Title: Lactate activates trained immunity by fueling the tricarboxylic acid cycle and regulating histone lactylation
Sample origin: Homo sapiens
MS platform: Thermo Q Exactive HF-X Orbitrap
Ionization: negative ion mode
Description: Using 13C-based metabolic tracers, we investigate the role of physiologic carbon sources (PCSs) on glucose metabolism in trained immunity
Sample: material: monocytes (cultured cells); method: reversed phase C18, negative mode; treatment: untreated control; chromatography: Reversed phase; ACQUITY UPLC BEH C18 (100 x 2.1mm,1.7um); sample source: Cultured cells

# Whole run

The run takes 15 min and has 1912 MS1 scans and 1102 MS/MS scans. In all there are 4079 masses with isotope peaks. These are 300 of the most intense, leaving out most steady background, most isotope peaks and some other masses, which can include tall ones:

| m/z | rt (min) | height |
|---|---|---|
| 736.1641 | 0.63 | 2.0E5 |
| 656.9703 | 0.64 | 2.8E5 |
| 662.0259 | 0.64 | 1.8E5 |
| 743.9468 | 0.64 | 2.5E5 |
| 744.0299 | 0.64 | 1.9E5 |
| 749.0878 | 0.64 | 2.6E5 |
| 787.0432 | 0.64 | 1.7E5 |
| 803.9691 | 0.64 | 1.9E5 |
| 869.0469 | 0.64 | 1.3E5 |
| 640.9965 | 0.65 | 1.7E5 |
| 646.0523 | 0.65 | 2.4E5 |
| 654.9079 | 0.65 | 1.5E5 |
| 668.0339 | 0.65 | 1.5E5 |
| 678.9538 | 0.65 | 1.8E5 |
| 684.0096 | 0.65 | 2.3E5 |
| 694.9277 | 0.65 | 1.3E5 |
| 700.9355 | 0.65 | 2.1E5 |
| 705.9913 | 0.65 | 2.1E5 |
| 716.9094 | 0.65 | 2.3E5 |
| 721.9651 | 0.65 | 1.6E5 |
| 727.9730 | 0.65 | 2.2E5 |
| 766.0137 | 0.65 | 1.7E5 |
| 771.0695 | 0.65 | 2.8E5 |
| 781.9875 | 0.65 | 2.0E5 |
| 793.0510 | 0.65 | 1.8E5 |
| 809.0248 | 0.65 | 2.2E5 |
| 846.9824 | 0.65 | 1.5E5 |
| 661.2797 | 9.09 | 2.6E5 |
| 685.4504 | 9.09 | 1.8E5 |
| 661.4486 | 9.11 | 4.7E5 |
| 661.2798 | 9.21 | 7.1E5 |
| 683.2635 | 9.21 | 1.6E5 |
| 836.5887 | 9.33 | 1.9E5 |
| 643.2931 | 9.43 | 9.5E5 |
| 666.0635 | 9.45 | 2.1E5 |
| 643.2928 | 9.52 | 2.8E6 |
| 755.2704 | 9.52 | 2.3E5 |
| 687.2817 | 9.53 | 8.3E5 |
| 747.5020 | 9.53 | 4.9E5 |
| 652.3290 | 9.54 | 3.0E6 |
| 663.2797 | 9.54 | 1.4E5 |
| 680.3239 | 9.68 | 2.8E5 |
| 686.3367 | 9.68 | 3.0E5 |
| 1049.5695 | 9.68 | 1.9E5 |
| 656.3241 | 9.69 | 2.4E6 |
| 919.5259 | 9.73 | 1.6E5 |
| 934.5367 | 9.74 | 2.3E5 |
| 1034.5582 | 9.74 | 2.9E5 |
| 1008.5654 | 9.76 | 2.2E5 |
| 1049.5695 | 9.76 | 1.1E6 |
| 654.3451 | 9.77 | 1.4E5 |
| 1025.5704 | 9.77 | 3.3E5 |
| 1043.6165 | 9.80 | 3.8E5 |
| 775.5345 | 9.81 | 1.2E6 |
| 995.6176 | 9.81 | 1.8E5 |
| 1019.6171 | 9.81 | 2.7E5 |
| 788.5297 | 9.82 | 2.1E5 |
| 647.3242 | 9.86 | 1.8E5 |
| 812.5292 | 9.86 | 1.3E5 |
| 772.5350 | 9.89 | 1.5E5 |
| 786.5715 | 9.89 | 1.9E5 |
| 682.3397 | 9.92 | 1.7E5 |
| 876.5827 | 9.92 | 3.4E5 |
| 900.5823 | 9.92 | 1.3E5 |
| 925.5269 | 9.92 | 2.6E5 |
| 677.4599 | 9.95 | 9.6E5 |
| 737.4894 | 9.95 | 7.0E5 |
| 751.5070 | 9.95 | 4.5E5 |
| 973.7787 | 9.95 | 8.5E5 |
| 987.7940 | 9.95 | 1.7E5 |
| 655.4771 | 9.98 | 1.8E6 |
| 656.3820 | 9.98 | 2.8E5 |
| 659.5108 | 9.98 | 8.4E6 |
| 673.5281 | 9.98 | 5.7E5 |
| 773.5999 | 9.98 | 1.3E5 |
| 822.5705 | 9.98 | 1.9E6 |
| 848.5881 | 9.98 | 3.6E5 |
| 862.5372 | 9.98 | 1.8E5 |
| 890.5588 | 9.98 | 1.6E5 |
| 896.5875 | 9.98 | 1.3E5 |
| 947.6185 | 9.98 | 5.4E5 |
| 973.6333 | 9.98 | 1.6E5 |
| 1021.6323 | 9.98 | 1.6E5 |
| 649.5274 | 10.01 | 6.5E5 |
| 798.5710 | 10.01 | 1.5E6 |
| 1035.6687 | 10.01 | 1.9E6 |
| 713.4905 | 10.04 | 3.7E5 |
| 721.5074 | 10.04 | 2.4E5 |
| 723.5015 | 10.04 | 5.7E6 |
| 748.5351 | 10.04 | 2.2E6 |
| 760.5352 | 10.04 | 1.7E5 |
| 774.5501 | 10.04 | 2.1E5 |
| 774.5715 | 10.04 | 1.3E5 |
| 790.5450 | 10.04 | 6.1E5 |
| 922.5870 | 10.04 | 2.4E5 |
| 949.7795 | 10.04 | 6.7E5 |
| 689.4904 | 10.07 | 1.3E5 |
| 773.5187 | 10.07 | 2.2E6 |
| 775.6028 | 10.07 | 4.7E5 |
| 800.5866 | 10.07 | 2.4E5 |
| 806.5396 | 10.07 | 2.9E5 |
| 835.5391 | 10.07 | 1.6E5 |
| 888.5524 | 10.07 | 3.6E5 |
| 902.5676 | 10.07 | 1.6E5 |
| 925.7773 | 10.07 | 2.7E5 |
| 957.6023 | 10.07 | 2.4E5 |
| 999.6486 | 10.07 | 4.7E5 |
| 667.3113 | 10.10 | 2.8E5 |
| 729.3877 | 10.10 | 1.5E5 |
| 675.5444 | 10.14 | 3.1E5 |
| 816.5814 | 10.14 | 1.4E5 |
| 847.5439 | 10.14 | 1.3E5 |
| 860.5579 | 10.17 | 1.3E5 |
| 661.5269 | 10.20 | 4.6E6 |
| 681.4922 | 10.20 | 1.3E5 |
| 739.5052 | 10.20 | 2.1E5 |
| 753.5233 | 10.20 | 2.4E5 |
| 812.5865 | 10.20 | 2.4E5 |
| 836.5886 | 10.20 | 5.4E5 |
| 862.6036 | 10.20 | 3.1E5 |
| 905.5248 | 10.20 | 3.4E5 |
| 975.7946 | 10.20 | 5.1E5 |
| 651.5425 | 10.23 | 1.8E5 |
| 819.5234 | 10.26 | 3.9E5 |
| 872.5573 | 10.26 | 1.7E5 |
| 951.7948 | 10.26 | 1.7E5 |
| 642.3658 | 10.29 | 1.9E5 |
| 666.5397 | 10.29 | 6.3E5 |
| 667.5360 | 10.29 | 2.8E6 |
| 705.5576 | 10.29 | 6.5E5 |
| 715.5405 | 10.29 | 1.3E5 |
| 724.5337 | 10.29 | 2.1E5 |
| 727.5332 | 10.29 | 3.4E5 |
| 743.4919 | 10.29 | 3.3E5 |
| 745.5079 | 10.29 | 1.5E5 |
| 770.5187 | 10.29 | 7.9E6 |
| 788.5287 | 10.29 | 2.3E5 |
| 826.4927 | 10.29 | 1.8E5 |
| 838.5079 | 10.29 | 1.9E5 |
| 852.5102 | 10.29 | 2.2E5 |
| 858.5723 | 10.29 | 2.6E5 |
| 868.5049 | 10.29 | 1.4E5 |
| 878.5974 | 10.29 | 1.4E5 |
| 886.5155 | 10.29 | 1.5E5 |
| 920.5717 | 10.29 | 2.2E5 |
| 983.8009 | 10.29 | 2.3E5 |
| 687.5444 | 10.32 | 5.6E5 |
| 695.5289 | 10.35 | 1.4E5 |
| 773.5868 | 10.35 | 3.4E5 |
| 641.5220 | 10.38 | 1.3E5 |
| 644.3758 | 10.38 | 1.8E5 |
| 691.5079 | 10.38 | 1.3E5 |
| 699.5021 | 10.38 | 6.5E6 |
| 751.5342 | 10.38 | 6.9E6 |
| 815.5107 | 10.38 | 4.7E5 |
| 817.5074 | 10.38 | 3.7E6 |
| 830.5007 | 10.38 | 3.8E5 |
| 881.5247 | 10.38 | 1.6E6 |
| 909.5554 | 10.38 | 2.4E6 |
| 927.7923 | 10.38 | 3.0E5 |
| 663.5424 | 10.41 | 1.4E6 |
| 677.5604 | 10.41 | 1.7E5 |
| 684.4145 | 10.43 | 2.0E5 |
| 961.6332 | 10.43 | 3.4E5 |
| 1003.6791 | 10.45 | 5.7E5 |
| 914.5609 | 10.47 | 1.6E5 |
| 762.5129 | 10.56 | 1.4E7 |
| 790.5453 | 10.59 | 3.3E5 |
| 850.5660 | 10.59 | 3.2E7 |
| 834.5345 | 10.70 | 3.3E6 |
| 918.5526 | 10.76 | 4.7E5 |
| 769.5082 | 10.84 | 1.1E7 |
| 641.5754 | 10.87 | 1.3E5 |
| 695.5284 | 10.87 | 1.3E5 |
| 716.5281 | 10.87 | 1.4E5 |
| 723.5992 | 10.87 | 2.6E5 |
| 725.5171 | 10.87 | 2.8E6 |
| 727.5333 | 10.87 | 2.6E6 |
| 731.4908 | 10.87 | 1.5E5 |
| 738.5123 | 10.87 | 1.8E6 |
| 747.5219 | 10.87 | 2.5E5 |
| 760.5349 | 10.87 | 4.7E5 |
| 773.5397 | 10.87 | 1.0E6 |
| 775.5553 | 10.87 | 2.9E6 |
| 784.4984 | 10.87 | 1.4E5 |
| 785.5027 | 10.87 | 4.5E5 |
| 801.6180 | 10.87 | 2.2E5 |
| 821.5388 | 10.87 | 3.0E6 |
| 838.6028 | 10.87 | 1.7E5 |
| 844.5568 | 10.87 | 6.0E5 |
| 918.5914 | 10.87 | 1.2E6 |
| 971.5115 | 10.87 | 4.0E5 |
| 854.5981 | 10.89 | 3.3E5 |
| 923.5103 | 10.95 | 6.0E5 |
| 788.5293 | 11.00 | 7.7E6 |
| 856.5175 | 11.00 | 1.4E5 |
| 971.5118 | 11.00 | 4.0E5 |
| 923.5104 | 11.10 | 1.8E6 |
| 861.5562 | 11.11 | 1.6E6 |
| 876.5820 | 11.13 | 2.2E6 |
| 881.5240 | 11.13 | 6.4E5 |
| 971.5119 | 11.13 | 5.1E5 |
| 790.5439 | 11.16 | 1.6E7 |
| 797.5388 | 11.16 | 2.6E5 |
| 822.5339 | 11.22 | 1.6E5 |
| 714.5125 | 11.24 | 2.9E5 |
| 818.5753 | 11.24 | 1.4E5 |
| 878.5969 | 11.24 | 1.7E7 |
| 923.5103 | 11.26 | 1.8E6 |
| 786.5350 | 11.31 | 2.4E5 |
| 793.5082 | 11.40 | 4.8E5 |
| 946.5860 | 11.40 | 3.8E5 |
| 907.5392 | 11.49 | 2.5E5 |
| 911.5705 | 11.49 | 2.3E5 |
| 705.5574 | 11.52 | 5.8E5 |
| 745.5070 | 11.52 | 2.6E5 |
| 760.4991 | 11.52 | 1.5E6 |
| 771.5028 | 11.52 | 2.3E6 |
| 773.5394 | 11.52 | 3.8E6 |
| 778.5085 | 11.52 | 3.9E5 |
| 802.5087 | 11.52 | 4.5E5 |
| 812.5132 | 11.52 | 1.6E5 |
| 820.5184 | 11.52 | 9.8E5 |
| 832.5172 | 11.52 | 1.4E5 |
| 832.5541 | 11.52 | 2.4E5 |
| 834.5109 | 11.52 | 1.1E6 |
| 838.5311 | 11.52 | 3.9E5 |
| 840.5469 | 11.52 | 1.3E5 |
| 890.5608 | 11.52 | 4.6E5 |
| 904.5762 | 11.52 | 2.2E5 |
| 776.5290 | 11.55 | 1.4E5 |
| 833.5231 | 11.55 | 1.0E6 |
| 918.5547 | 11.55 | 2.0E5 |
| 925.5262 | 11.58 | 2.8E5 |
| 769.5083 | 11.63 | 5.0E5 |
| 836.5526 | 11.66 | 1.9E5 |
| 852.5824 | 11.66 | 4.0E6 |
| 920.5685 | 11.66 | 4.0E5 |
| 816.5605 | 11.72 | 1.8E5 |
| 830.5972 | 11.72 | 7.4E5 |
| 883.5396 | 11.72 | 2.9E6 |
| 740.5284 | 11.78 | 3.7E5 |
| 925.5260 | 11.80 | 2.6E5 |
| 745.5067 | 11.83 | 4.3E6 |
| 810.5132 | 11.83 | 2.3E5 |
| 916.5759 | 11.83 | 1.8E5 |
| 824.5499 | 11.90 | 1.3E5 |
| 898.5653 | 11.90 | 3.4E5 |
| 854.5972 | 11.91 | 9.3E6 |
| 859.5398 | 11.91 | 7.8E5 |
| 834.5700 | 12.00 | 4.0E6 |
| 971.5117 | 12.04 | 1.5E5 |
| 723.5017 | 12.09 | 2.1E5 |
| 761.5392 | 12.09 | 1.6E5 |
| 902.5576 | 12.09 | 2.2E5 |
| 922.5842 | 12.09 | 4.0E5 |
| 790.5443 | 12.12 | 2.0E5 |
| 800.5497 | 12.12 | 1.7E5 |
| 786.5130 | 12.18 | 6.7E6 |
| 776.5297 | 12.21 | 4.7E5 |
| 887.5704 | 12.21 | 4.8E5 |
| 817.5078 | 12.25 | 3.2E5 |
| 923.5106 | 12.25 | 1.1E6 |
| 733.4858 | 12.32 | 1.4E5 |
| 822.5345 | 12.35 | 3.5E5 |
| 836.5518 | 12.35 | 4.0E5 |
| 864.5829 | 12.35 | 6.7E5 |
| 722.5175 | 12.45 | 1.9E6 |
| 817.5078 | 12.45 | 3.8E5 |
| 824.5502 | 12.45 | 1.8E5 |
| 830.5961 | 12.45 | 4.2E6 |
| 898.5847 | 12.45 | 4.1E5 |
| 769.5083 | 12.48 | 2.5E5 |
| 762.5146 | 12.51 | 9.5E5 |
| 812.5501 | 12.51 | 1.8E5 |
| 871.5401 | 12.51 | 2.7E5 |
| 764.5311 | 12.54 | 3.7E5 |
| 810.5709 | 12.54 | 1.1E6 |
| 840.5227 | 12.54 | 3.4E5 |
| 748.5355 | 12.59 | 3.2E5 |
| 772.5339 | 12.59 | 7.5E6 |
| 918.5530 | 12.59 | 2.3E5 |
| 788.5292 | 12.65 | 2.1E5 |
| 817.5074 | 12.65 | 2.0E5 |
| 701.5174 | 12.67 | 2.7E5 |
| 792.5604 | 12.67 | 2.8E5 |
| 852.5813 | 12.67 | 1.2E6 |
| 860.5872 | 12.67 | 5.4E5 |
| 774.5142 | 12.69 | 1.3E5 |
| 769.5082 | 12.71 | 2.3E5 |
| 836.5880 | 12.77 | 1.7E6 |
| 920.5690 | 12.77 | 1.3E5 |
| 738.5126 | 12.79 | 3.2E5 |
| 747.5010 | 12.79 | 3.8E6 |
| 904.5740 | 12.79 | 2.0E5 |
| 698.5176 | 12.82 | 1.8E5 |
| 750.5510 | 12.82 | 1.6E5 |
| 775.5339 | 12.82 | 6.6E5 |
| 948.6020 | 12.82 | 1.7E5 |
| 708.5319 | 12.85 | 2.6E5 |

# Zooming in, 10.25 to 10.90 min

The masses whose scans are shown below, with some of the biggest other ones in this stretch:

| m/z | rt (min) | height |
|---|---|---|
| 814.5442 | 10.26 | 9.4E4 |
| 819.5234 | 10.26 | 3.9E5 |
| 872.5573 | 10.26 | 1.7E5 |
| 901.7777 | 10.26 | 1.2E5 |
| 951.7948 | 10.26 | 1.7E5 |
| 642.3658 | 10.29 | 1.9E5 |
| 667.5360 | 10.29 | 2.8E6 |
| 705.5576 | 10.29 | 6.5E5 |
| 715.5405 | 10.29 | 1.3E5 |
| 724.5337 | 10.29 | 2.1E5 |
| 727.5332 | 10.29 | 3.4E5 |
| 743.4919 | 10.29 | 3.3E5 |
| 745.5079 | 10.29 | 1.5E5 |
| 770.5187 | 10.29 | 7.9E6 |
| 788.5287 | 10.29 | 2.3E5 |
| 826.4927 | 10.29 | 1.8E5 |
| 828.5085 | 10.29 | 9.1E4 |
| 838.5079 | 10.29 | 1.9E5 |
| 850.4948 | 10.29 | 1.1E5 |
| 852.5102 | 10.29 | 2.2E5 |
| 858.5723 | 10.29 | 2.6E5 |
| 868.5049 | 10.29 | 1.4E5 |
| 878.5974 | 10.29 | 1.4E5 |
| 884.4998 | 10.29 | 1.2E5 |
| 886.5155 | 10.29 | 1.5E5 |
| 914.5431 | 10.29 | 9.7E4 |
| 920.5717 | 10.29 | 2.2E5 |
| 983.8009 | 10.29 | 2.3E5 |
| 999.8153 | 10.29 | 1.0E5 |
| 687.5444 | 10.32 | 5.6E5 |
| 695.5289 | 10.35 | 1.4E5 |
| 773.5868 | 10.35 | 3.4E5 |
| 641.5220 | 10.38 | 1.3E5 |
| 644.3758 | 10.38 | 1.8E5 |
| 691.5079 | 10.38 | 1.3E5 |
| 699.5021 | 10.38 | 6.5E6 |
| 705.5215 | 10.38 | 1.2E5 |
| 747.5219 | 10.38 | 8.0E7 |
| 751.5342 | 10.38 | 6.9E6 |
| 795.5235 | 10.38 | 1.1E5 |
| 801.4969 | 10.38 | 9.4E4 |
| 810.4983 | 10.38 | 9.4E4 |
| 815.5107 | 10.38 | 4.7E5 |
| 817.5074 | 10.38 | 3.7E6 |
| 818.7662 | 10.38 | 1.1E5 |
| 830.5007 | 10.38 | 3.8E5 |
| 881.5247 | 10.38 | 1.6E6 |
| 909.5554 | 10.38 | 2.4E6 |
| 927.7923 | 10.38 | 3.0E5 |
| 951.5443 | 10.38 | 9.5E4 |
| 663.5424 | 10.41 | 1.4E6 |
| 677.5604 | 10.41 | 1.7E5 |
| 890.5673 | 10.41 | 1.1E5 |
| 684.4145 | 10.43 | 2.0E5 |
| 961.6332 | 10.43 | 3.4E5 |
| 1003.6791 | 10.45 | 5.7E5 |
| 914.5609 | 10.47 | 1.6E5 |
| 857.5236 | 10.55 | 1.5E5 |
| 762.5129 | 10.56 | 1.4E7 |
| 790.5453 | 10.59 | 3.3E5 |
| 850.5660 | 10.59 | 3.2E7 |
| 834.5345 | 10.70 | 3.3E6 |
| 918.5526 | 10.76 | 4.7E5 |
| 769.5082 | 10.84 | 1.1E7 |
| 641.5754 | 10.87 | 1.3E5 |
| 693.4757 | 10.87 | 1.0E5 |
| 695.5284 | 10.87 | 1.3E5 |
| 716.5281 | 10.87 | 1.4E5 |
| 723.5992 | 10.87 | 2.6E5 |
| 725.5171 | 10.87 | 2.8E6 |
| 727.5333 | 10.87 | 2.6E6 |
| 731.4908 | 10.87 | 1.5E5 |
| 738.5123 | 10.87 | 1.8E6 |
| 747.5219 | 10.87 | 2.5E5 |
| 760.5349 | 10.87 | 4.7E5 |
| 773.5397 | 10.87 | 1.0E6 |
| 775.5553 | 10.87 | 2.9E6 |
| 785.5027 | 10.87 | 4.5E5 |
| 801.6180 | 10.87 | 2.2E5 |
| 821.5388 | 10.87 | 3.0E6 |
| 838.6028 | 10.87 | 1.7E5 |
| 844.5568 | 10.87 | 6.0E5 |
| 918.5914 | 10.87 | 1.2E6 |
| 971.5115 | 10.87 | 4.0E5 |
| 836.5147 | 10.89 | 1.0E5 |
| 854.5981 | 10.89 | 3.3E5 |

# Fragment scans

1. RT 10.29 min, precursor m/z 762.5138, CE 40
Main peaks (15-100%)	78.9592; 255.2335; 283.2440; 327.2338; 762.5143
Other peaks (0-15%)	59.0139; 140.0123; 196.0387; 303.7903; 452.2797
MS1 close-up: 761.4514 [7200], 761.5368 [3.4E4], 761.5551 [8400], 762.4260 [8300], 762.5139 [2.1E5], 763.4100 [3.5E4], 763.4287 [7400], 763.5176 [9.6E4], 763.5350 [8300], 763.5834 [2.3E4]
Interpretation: phosphatidylethanolamine; PE 16:0_22:6; C43H74NO8P; [M-H]-.

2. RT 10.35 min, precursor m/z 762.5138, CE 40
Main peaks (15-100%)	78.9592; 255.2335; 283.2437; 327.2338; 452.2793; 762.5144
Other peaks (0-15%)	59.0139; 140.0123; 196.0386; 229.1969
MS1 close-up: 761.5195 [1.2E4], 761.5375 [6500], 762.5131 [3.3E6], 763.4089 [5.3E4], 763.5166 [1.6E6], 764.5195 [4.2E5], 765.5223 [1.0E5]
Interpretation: The fragments point to phosphatidylethanolamine: PE 16:0_22:6, C43H74NO8P, [M-H]-.

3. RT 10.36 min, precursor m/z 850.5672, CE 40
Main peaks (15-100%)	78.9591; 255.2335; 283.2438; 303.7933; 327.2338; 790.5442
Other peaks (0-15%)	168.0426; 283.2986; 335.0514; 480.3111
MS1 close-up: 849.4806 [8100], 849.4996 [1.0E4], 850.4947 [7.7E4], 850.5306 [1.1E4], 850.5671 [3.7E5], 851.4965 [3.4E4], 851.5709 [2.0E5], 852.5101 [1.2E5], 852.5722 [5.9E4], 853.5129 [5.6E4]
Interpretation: PC 16:0_22:6, C46H80NO8P, [M+HCOO]-; phosphatidylcholine by its class-specific fragments. Chain lengths come from the fragments; sn-positions and double-bond positions are open.

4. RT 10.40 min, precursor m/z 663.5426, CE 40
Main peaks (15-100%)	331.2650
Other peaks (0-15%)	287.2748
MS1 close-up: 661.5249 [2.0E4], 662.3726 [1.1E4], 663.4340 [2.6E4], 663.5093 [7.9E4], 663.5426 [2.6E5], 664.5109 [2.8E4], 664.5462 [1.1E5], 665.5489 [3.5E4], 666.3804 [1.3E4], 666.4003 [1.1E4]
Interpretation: The ion is C44H71O4-.

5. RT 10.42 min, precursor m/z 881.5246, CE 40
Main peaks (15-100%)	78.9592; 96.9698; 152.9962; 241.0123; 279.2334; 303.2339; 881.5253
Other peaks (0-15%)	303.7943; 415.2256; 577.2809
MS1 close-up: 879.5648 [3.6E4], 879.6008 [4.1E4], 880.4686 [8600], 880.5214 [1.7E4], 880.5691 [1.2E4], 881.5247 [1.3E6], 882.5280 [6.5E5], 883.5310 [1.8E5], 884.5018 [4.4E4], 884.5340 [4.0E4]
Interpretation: Lipid: PI 18:2_20:4 (C47H79O13P, [M-H]-). Double-bond positions are not determined.

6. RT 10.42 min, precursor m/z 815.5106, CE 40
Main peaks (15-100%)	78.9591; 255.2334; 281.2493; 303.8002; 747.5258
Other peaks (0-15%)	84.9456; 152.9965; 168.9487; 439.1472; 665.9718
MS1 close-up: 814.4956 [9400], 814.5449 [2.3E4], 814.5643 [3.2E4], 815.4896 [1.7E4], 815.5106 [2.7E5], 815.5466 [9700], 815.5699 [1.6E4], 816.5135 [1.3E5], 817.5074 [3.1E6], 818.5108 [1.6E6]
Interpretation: Ion formula probably C41H77NaO12P-.

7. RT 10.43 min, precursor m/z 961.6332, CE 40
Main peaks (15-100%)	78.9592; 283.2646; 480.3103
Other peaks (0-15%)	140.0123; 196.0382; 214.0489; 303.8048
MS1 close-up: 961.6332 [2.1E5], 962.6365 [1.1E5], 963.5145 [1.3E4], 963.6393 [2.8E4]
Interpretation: The ion is C46H95N2O14P2-.

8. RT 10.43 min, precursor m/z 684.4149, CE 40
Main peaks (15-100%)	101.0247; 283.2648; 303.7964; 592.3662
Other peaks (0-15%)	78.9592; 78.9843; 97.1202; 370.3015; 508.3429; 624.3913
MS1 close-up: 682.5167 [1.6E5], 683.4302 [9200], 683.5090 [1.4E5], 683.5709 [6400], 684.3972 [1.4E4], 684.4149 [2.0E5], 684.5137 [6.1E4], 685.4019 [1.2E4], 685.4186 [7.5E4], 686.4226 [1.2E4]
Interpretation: Losses from the precursor: C2H4O2 to 624.3913. No formula scored well. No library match.

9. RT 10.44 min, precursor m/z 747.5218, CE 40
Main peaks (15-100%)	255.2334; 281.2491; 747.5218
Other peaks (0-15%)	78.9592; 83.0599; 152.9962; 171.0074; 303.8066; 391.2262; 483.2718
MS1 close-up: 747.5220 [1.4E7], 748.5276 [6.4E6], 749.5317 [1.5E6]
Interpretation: phosphatidylglycerol (or its isomer BMP); PG 16:0_18:1; C40H77O10P; [M-H]-.

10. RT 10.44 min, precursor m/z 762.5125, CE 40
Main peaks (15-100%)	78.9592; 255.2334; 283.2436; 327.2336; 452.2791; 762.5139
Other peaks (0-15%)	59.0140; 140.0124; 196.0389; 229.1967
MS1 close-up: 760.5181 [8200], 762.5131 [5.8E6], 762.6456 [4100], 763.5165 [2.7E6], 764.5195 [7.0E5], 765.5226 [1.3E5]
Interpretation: Level 3: PE 16:0_22:6 | C43H74NO8P | [M-H]-.

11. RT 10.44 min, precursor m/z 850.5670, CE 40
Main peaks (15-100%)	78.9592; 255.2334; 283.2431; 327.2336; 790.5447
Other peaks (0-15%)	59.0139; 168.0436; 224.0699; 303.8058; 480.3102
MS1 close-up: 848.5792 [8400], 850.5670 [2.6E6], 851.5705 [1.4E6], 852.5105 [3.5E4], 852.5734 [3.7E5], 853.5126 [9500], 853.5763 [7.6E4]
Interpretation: phosphatidylcholine; PC 16:0_22:6; C46H80NO8P; [M+HCOO]-.

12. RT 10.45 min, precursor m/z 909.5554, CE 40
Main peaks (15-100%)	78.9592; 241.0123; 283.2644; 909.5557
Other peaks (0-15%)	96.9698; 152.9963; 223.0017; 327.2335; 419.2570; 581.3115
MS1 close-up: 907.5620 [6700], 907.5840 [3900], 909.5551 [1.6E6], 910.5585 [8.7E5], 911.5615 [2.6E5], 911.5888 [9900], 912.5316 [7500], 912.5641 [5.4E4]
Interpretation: The fragments point to phosphatidylinositol: PI 18:0_22:6, C49H83O13P, [M-H]-.

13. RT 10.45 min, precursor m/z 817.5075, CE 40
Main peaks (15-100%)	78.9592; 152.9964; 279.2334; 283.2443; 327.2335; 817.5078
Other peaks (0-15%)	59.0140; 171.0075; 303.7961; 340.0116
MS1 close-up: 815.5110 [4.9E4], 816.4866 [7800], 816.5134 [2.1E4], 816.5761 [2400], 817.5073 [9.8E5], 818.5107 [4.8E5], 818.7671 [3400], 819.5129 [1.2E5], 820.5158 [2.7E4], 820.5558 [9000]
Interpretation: [M-H]- of PG 18:2_22:6, C46H75O10P (rule-based lipid annotation).

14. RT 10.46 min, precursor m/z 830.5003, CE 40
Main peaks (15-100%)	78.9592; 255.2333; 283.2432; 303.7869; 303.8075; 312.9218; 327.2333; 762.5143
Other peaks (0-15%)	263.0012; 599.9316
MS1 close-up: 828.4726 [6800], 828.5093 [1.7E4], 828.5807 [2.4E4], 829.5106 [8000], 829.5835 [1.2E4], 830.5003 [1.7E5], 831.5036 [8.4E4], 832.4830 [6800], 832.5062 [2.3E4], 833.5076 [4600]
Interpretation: Ion formula probably C46H73NO10P-. This scan alone may not settle the call.

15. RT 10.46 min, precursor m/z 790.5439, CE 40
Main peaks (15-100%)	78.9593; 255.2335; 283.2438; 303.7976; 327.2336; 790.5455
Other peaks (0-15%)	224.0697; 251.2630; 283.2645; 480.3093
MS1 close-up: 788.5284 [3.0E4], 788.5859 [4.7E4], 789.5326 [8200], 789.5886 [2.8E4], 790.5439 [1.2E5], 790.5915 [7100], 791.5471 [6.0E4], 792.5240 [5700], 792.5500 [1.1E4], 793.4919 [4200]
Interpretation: Comes out with scan 3, whose fragments include this mass, so it may be a piece formed before the scan. Going by this scan only: Ion C45H77NO8P-, likely [M-H]- of C45H78NO8P; structure open.
Possible structures for C45H78NO8P [M-H]- (probability): 22% PE-NMe2(16:0/22:6(4Z,7Z,10Z,13Z,16Z,19Z)), CCC=CCC=CCC=CCC=CCC=CCC=CCCC(=O)OC(COC(=O)CCCCCCCCCCCCCCC)COP(=O)(O)OCCN(C)C; 17% PE-NMe2(22:6(4Z,7Z,10Z,13Z,16Z,19Z)/16:0), CCC=CCC=CCC=CCC=CCC=CCC=CCCC(=O)OCC(COP(=O)(O)OCCN(C)C)OC(=O)CCCCCCCCCCCCCCC; 61% not listed

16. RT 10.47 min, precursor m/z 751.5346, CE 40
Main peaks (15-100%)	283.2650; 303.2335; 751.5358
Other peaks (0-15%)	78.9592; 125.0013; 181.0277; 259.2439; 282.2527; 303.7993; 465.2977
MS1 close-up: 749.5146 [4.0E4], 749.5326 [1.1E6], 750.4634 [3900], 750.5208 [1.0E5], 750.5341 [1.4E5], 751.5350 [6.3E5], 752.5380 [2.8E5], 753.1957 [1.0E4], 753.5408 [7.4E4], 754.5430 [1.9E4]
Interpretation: Ion C43H76O8P-, likely [M-H]- of C43H77O8P; structure open.
Possible structures for C43H77O8P [M-H]- (probability): 46% CCCCCC=CCC=CCC=CCC=CCCCC(=O)OC(COC(=O)CCCCCCCCCCCCCCCCC)COP(=O)(O)OCC; 14% CCCCCC=CCC=CCC=CCCCCCCCCC(=O)OC(COC(=O)CCCCCCCC=CCCCCCC)COP(=O)(O)OCC; 6% CCC=CCC=CCC=CCC=CCCCCC(=O)OC(COC(=O)CCCCCCCCCCCCCCCCCCC)COP(=O)(O)OCC; 4% CCC=CCC=CCC=CCC=CCCCCCCC(=O)OC(COC(=O)CCCCCCCCCCCCCCCCCC)COP(=O)(O)OC; 30% not listed

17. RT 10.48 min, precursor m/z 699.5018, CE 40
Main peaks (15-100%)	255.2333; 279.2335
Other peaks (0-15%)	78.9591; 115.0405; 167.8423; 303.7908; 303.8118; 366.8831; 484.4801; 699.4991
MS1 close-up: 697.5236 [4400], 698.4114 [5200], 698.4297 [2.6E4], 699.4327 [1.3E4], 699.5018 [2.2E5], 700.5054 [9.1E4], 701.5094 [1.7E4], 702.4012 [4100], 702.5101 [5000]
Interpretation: Ion C39H72O8P-, likely [M-H]- of C39H73O8P; structure open.

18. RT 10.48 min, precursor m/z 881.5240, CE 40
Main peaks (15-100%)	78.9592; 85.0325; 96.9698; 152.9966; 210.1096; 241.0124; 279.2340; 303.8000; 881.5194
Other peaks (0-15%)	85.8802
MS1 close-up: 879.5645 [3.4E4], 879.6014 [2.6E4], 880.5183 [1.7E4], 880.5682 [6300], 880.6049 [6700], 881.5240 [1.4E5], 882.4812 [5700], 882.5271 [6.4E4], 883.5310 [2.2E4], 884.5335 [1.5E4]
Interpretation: The ion is C47H78O13P-.

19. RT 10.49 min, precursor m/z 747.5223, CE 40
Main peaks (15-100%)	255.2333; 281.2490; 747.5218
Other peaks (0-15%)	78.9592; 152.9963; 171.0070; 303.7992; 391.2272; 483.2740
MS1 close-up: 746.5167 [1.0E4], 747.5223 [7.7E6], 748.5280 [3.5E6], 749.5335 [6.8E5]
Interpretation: PG 16:0_18:1, C40H77O10P, [M-H]-; phosphatidylglycerol (or its isomer BMP) by its class-specific fragments.

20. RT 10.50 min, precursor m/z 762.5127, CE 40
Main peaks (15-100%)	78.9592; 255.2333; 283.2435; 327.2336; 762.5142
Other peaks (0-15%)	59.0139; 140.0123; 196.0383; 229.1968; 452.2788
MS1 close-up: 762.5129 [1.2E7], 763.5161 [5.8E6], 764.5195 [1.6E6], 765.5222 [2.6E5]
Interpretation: phosphatidylethanolamine; PE 16:0_22:6; C43H74NO8P; [M-H]-.

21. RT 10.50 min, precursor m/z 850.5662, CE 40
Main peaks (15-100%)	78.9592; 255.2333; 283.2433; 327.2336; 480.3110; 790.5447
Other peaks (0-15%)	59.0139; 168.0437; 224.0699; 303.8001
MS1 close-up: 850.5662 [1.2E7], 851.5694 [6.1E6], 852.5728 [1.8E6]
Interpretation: Lipid: PC 16:0_22:6 (C46H80NO8P, [M+HCOO]-).

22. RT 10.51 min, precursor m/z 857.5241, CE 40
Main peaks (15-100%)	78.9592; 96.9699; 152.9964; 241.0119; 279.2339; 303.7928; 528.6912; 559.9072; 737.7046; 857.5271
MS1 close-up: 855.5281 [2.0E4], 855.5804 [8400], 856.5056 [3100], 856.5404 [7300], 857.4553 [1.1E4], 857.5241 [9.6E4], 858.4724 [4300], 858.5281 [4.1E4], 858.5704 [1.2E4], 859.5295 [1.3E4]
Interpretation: [M-H]- of PI 18:2_18:2, C45H79O13P (rule-based lipid annotation).

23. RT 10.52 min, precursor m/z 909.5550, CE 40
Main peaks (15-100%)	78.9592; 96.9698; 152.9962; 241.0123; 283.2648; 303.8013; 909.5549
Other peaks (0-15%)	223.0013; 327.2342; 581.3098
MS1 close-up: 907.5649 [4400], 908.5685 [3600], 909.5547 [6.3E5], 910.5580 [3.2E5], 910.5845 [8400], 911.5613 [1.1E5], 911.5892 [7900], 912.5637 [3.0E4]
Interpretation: PI 18:0_22:6, C49H83O13P, [M-H]-; phosphatidylinositol by its class-specific fragments.

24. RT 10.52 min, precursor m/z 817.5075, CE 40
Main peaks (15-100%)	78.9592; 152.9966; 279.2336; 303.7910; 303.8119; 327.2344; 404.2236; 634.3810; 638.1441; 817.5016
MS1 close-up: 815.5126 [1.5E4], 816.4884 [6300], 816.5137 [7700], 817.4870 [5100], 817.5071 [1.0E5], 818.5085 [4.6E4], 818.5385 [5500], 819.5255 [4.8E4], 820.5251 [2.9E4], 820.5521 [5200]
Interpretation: The fragments point to phosphatidylglycerol (or its isomer BMP): PG 18:2_22:6, C46H75O10P, [M-H]-. Double-bond positions are not determined.

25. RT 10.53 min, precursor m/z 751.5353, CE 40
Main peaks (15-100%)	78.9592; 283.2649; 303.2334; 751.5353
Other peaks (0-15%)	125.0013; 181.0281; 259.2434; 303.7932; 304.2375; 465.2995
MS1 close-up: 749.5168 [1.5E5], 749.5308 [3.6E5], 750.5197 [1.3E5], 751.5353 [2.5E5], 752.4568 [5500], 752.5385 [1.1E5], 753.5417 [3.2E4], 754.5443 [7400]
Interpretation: Ion C43H76O8P-, likely [M-H]- of C43H77O8P; structure open.
Possible structures for C43H77O8P [M-H]- (probability): 46% CCCCCC=CCC=CCC=CCC=CCCCC(=O)OC(COC(=O)CCCCCCCCCCCCCCCCC)COP(=O)(O)OCC; 14% CCCCCC=CCC=CCC=CCCCCCCCCC(=O)OC(COC(=O)CCCCCCCC=CCCCCCC)COP(=O)(O)OCC; 6% CCC=CCC=CCC=CCC=CCCCCC(=O)OC(COC(=O)CCCCCCCCCCCCCCCCCCC)COP(=O)(O)OCC; 4% CCC=CCC=CCC=CCC=CCCCCCCC(=O)OC(COC(=O)CCCCCCCCCCCCCCCCCC)COP(=O)(O)OC; 30% not listed

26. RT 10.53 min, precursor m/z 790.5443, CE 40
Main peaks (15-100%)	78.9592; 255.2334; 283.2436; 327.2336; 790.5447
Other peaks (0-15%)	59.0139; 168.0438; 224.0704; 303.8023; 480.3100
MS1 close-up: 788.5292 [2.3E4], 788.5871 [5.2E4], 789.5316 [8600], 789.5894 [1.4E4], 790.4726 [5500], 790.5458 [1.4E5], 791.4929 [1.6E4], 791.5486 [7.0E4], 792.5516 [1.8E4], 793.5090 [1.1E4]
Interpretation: Comes out with scan 3, which has this ion among its fragments, so it may be a piece broken off in the ion source. Going by this scan only: The ion is C45H77NO8P-.

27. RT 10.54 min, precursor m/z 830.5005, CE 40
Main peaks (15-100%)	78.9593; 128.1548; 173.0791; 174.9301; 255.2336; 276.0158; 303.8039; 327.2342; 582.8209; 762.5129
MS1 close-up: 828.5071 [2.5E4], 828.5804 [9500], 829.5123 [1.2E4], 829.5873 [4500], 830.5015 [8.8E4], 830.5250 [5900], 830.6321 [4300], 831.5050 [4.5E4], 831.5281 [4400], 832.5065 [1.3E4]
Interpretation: A weak lead: PS 40:8, C46H74NO10P, [M-H]-. This scan alone may not settle the call.

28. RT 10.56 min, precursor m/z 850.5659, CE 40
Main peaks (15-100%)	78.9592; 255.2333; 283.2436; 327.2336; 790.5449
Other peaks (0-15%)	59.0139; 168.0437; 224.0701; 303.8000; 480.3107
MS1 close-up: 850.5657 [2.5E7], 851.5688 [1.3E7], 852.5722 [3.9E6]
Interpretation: The fragments point to phosphatidylcholine: PC 16:0_22:6, C46H80NO8P, [M+HCOO]-.

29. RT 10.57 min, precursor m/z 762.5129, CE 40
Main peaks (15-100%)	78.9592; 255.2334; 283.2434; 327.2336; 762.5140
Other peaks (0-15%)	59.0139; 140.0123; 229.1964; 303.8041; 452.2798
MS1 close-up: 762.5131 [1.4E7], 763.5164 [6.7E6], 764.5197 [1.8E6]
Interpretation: PE 16:0_22:6, C43H74NO8P, [M-H]-; phosphatidylethanolamine by its class-specific fragments.

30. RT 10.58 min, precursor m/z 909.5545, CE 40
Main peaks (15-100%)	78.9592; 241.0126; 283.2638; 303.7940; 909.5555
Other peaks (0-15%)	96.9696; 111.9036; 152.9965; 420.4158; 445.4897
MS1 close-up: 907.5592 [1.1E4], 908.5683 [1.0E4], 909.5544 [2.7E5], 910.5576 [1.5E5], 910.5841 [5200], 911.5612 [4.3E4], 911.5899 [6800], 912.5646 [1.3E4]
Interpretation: Lipid PI 40:6 (C49H83O13P, [M-H]-); chains and positions are not fixed.

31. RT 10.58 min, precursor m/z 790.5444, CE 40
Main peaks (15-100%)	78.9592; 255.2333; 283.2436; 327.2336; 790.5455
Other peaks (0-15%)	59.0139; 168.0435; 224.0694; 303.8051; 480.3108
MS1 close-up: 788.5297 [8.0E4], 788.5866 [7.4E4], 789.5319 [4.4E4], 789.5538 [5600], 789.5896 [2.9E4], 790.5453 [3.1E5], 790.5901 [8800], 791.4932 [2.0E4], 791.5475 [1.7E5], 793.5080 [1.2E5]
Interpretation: This mass peaks at the same time as that of scan 3, whose fragments include this mass, so it may be a piece formed before the scan. From this scan alone: The ion is C45H77NO8P-.

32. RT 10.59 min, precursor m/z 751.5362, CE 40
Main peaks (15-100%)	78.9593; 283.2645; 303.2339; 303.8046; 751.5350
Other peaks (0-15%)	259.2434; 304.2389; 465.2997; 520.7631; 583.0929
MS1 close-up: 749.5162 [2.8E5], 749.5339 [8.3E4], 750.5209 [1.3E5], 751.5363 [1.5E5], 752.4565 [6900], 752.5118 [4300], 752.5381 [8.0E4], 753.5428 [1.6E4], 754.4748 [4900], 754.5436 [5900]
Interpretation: Ion C43H76O8P-, likely [M-H]- of C43H77O8P; structure open.
Possible structures for C43H77O8P [M-H]- (probability): 46% CCCCCC=CCC=CCC=CCC=CCCCC(=O)OC(COC(=O)CCCCCCCCCCCCCCCCC)COP(=O)(O)OCC; 14% CCCCCC=CCC=CCC=CCCCCCCCCC(=O)OC(COC(=O)CCCCCCCC=CCCCCCC)COP(=O)(O)OCC; 6% CCC=CCC=CCC=CCC=CCCCCC(=O)OC(COC(=O)CCCCCCCCCCCCCCCCCCC)COP(=O)(O)OCC; 4% CCC=CCC=CCC=CCC=CCCCCCCC(=O)OC(COC(=O)CCCCCCCCCCCCCCCCCC)COP(=O)(O)OC; 30% not listed

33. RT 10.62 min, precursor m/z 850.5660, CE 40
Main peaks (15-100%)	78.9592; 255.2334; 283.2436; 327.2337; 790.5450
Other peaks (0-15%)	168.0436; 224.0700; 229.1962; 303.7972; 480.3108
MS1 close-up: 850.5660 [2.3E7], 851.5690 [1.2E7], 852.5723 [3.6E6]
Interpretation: phosphatidylcholine; PC 16:0_22:6; C46H80NO8P; [M+HCOO]-.

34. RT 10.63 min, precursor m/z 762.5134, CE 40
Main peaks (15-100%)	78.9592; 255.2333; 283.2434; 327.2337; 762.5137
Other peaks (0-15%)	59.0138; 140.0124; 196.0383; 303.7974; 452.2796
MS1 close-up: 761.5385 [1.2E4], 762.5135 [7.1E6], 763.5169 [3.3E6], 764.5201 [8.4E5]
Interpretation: Lipid: PE 16:0_22:6 (C43H74NO8P, [M-H]-).

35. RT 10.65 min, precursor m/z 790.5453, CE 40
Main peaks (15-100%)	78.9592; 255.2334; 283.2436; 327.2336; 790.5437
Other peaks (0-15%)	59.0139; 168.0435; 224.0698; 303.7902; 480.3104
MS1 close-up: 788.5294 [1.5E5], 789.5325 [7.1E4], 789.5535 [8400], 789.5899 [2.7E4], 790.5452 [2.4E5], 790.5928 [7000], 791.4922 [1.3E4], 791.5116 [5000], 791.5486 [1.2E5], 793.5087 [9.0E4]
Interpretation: This mass peaks at the same time as that of scan 3, whose fragments include this mass, so it may be a piece broken off in the ion source. Without that clue: The ion is C45H77NO8P-.

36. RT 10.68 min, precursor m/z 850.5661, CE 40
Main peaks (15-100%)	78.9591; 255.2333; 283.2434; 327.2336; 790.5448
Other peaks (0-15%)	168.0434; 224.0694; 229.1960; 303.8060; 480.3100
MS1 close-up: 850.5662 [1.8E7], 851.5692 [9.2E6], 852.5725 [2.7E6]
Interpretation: [M+HCOO]- of PC 16:0_22:6, C46H80NO8P (rule-based lipid annotation).

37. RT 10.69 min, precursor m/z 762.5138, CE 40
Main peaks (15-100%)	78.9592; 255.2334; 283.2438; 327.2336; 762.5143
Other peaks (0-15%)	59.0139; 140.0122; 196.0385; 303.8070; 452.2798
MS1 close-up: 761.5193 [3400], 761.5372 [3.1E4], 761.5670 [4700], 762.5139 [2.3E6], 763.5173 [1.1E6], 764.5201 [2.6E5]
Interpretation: PE 16:0_22:6, C43H74NO8P, [M-H]-; phosphatidylethanolamine by its class-specific fragments.

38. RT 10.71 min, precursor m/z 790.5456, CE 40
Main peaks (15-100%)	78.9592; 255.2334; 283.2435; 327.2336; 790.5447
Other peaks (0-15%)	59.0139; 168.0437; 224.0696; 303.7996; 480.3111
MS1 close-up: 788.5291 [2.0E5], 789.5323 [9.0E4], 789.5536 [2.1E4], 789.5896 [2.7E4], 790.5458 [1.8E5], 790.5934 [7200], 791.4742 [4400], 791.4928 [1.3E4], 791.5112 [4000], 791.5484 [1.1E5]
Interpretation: This mass peaks at the same time as that of scan 3, which has this ion among its fragments, so it may be a piece formed before the scan. From this scan alone: The ion is C45H77NO8P-.

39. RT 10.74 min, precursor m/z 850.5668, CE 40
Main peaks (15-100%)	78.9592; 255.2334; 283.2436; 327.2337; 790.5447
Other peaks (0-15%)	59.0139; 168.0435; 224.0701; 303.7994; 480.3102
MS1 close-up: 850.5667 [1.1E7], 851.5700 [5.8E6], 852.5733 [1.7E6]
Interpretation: [M+HCOO]- of PC 16:0_22:6, C46H80NO8P (rule-based lipid annotation). Double-bond positions are not determined.

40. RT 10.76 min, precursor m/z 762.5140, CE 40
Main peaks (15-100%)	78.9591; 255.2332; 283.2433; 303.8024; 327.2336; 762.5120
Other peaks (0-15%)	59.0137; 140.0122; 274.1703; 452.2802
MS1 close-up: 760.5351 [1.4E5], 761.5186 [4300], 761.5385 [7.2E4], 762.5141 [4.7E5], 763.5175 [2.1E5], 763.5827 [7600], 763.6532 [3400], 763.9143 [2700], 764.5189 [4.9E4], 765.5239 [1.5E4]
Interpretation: PE 16:0_22:6, C43H74NO8P, [M-H]-; phosphatidylethanolamine by its class-specific fragments.

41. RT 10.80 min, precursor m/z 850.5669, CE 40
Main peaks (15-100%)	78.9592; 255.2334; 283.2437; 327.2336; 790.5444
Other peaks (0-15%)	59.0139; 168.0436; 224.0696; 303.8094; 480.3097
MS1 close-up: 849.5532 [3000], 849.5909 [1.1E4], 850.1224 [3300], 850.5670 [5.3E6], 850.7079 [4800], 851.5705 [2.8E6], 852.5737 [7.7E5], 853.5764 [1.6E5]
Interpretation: Level 3: PC 16:0_22:6 | C46H80NO8P | [M+HCOO]-.

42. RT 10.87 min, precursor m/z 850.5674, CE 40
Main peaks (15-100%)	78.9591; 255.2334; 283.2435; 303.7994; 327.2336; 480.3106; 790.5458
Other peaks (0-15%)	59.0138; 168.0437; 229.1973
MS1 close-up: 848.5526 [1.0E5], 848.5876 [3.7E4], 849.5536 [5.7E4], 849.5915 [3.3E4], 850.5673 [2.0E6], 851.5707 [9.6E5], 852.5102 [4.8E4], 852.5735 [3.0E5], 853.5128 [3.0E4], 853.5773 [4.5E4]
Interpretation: Fragments are those of a phosphatidylcholine. Mass fits PC 16:0_22:6, C46H80NO8P, as [M+HCOO]-.

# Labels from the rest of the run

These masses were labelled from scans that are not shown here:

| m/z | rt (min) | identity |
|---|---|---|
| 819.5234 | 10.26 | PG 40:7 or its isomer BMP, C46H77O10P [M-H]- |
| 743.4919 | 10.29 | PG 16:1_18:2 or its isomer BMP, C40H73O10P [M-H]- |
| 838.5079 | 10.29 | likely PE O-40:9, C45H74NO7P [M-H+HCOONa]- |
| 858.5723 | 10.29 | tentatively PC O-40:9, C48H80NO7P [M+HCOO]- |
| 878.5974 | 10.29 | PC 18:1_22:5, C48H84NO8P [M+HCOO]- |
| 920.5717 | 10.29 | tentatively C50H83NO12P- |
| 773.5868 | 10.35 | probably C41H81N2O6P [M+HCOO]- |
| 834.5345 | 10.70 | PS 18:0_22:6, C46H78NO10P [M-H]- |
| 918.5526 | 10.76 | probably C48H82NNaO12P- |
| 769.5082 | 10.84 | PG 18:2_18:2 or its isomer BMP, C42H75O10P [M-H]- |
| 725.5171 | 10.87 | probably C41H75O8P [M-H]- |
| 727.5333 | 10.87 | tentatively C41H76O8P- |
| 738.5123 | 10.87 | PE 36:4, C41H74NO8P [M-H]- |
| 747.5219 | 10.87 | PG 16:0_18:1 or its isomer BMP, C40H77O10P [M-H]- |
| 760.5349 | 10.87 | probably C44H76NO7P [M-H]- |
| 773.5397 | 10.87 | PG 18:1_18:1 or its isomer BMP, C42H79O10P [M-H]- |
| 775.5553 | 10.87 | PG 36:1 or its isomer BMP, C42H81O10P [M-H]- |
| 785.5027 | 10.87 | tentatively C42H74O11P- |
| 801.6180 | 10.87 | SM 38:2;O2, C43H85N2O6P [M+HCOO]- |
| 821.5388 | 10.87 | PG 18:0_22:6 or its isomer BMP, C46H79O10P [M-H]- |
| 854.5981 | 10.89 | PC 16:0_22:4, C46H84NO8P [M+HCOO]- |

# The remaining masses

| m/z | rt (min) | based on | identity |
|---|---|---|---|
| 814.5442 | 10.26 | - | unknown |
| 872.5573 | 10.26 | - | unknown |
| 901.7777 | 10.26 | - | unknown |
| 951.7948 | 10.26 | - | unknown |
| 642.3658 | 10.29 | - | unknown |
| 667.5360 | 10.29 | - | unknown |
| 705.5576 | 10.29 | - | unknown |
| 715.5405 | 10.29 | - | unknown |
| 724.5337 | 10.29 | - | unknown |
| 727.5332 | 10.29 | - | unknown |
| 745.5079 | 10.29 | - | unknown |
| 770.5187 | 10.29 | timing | probably [M-H]- of the molecule that gives 838.5079 (likely PE O-40:9) |
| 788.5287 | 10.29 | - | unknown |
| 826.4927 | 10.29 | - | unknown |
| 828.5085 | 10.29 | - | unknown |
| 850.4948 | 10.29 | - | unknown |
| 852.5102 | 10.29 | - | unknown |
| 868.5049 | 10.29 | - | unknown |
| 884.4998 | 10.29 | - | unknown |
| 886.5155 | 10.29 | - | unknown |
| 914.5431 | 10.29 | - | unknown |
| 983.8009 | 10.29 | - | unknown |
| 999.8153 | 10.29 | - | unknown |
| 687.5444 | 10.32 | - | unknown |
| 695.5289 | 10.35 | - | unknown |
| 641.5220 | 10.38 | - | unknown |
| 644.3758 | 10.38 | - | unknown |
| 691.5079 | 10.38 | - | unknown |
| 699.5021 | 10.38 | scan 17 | probably C39H73O8P [M-H]- |
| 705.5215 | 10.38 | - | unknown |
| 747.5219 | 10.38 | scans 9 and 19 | PG 16:0_18:1 or its isomer BMP, C40H77O10P [M-H]- |
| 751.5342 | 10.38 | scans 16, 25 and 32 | probably C43H77O8P [M-H]- |
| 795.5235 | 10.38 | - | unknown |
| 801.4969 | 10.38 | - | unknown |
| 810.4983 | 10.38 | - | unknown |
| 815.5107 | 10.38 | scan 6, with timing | probably [M-H+HCOONa]- of the molecule that gives 747.5219 (PG 16:0_18:1 or its isomer BMP) |
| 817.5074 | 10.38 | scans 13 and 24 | PG 18:2_22:6 or its isomer BMP, C46H75O10P [M-H]- |
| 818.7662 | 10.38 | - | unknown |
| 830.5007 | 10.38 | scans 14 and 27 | tentatively PS 40:8, C46H74NO10P [M-H]- |
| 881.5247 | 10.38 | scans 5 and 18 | PI 18:2_20:4, C47H79O13P [M-H]- |
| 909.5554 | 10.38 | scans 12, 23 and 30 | PI 18:0_22:6, C49H83O13P [M-H]- |
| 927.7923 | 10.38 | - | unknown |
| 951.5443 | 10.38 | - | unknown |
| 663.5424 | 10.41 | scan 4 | C44H71O4- |
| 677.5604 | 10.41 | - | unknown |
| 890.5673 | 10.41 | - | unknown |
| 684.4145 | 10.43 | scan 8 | unknown |
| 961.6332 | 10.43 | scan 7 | C46H95N2O14P2- |
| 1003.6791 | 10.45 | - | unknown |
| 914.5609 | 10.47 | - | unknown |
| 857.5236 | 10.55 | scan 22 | PI 18:2_18:2, C45H79O13P [M-H]- |
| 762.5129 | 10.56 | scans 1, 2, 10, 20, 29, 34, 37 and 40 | PE 16:0_22:6, C43H74NO8P [M-H]- |
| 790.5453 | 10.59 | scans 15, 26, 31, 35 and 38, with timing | C45H77NO8P-, probably an in-source fragment of the molecule that gives 850.5660 (PC 16:0_22:6) |
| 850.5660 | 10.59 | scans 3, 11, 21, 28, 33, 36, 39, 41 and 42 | PC 16:0_22:6, C46H80NO8P [M+HCOO]- |
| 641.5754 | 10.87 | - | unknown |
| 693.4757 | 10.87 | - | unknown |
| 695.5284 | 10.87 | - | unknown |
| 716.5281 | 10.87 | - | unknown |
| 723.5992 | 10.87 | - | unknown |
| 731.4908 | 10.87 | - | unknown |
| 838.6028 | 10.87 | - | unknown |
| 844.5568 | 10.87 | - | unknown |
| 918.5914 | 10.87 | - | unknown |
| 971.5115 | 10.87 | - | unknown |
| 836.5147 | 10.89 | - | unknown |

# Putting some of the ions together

- At 10.29 min, 2 masses probably come from one molecule, likely PE O-40:9 (C45H74NO7P): 838.5079 [M-H+HCOONa]- and 770.5187 [M-H]-.
- At 10.38 min, 2 masses probably come from one molecule, PG 16:0_18:1 or its isomer BMP (C40H77O10P): 747.5219 [M-H]- and 815.5107 [M-H+HCOONa]-.
- At 10.59 min, 2 masses probably come from one molecule, PC 16:0_22:6 (C46H80NO8P): 850.5660 [M+HCOO]- and 790.5453 fragment.